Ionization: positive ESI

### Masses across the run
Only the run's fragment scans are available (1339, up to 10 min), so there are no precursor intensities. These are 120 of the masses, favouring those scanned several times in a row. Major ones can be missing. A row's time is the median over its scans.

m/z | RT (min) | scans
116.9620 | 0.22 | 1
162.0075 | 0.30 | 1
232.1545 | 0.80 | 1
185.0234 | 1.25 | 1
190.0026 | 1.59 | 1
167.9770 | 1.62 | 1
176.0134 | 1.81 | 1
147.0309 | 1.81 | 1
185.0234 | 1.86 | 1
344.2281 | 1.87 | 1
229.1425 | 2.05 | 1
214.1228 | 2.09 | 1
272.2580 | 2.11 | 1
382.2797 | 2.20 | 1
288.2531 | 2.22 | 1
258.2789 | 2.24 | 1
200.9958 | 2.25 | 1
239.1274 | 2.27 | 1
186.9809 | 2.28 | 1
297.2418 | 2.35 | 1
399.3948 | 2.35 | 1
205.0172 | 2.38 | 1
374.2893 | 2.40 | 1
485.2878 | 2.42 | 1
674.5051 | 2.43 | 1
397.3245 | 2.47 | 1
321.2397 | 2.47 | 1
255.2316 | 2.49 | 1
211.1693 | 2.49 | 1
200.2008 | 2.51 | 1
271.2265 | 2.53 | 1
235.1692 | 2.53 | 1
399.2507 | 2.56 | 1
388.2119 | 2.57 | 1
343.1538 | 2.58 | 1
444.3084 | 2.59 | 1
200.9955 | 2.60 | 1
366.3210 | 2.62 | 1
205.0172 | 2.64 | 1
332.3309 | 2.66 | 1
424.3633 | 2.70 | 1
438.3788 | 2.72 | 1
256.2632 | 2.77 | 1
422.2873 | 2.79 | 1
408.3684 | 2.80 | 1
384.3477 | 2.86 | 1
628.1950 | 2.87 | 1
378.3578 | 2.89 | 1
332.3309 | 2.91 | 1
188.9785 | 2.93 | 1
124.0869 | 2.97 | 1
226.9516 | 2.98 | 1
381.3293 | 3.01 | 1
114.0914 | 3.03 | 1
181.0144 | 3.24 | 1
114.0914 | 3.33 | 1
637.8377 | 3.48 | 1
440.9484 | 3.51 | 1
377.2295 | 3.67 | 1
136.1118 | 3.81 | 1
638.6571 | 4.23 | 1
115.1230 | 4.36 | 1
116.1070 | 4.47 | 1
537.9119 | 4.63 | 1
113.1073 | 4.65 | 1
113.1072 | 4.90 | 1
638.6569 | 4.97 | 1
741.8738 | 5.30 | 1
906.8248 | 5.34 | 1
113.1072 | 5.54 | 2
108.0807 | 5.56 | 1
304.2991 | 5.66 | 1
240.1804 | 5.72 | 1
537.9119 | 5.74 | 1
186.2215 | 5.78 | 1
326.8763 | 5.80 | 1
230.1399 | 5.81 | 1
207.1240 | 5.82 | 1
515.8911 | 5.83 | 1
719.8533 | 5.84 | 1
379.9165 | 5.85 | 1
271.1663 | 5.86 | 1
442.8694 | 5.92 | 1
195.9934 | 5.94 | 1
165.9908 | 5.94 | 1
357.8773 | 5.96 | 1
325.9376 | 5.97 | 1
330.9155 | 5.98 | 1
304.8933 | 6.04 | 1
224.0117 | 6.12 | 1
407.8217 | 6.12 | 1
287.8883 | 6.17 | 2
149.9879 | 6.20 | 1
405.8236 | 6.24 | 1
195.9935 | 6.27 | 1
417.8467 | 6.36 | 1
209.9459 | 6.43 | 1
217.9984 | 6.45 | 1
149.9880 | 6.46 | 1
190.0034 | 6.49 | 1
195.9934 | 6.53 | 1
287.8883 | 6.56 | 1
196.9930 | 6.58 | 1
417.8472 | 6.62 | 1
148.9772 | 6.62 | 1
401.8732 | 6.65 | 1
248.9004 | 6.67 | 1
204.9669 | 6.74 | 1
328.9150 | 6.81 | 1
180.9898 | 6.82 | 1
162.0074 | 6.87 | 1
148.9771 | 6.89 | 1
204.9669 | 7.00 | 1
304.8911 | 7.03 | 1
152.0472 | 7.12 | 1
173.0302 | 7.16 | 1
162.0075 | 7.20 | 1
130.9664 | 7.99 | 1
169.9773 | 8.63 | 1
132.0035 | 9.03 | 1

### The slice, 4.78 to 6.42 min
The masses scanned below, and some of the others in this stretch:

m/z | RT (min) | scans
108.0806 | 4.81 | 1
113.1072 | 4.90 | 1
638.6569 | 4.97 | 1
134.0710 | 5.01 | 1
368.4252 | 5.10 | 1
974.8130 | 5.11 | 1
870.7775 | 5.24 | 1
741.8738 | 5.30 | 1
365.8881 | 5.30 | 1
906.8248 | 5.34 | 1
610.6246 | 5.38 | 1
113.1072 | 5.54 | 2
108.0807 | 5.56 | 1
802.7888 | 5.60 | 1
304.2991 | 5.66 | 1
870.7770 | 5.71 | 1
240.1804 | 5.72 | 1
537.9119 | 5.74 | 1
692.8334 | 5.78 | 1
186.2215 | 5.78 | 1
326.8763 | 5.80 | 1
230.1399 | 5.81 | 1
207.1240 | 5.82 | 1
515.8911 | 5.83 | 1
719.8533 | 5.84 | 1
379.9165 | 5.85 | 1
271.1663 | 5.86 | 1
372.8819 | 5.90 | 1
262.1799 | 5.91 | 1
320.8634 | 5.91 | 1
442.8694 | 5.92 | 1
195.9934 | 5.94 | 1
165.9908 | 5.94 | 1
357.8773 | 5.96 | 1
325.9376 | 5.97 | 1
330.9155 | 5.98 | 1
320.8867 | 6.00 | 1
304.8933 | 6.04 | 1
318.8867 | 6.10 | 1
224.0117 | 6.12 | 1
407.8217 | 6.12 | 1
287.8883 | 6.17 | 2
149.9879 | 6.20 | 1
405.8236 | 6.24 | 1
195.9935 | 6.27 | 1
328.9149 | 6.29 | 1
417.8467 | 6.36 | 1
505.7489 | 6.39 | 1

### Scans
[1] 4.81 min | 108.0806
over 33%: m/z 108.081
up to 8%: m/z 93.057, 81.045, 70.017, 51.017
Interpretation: C7H10N+; most likely C7H9N as [M+H]+. No structure assigned.

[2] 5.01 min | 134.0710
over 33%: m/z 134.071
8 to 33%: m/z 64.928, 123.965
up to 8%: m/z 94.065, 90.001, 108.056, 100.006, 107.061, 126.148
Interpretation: The ion is C7H8N3+.

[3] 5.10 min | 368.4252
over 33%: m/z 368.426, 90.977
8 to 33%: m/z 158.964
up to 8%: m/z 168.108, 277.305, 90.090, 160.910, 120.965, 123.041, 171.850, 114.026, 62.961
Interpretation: Tentative composition C25H54N+.

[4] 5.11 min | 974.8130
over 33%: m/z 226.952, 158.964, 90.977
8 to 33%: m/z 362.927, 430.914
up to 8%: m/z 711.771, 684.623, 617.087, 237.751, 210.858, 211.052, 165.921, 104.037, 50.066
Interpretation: Likely salt cluster ion.

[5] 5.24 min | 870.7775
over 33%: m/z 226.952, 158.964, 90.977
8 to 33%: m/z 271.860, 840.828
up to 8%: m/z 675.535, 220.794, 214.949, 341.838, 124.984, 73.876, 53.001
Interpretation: Probably not a sample metabolite as such: salt cluster ion, C9H8O17F12P2Na5K2+.

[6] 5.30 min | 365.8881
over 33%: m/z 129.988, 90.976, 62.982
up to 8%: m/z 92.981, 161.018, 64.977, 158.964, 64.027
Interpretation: Likely inorganic or metal-containing ion. This scan alone may not settle the call.

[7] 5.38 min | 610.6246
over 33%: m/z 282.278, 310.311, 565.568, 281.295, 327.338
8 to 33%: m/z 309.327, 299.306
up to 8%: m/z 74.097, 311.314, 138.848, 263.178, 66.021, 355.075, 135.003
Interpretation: Tentative composition C38H80N3O2+. This ion alone may not settle the call.
Fragment ions:
- 74.097: C4H12N+
- 281.295: C18H37N2+
- 282.278: C18H36NO+
- 299.306: C18H39N2O+
- 309.327: C20H41N2+
- 310.311: C20H40NO+
- 327.338: C20H43N2O+
- 565.568: C36H73N2O2+ (C2H7N lost)

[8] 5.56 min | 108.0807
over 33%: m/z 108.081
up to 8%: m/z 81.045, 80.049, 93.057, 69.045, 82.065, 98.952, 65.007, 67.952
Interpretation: The ion is C7H10N+.

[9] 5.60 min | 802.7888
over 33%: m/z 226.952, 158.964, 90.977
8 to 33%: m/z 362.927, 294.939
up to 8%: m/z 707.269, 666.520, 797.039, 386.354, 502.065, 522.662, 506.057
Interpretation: Probably not a sample metabolite as such: salt cluster ion, C9H13O20Cl2Na11K+.

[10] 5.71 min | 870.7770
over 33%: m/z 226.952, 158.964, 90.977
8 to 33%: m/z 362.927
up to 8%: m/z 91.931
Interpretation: Probably not a sample metabolite as such: salt cluster ion, C9H8O17F12P2Na5K2+.

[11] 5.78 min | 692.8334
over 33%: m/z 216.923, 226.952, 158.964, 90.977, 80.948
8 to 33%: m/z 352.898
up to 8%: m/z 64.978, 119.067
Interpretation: Likely inorganic or metal-containing ion.

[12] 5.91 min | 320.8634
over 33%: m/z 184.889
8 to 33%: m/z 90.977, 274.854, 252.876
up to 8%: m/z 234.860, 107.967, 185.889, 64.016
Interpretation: Likely inorganic or metal-containing ion.

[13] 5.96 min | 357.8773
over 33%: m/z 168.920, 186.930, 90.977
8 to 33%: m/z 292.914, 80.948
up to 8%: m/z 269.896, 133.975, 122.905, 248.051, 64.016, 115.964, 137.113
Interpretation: Likely inorganic or metal-containing ion.

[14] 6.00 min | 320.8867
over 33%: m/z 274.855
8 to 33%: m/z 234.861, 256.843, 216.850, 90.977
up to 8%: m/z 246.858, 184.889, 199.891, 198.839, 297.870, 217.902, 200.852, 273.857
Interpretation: Likely inorganic or metal-containing ion.

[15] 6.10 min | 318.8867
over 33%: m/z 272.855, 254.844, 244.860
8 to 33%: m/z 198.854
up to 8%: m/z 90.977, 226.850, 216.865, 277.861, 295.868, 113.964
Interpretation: Likely inorganic or metal-containing ion.

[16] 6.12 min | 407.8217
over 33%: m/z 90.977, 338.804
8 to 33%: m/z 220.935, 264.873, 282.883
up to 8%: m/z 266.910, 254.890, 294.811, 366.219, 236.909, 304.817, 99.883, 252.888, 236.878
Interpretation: Likely inorganic or metal-containing ion.

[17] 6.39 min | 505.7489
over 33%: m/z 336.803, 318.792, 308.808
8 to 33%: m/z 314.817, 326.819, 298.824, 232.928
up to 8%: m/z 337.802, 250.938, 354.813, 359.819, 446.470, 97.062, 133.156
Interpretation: Likely inorganic or metal-containing ion.

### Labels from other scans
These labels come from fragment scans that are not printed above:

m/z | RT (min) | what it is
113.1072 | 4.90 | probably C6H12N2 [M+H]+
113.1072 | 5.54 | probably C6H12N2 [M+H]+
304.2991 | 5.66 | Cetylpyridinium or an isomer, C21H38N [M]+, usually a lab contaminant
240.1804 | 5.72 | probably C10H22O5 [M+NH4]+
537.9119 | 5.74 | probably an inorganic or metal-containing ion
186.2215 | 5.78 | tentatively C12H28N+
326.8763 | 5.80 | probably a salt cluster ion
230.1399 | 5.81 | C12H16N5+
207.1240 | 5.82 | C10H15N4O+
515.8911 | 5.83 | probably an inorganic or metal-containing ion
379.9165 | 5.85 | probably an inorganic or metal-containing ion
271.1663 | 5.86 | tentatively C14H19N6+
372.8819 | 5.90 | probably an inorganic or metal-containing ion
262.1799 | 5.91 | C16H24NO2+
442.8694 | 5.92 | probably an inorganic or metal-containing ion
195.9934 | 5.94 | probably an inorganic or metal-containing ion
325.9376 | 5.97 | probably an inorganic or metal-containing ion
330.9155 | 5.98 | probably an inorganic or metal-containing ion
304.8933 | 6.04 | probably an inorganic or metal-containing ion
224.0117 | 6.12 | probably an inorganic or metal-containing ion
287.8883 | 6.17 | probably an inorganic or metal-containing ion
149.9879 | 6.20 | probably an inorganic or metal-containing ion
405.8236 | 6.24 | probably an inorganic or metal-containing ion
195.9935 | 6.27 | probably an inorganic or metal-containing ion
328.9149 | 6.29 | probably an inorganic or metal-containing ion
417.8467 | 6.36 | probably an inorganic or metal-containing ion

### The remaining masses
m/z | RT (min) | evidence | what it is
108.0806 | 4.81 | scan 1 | probably C7H9N [M+H]+
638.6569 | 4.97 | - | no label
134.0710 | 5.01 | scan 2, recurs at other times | probably C7H8N3+ (perhaps background, or a peak's tail)
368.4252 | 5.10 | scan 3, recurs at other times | tentatively C25H54N+ (perhaps background, or a peak's tail)
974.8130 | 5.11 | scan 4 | probably a salt cluster ion
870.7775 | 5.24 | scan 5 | probably a salt cluster ion
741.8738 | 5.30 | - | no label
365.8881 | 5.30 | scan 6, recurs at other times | probably an inorganic or metal-containing ion (perhaps background, or a peak's tail)
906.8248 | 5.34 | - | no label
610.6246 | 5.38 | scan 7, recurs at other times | tentatively C38H80N3O2+ (perhaps background, or a peak's tail)
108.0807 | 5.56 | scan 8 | probably C7H10N+
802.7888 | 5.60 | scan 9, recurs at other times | probably a salt cluster ion (perhaps background, or a peak's tail)
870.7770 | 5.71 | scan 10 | probably a salt cluster ion
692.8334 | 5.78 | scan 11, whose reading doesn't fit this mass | no label
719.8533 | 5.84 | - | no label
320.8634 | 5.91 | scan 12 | probably an inorganic or metal-containing ion
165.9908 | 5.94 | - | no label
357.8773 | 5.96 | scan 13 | probably an inorganic or metal-containing ion
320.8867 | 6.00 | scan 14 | probably an inorganic or metal-containing ion
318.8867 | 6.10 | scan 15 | probably an inorganic or metal-containing ion
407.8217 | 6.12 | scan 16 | probably an inorganic or metal-containing ion
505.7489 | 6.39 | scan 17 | probably an inorganic or metal-containing ion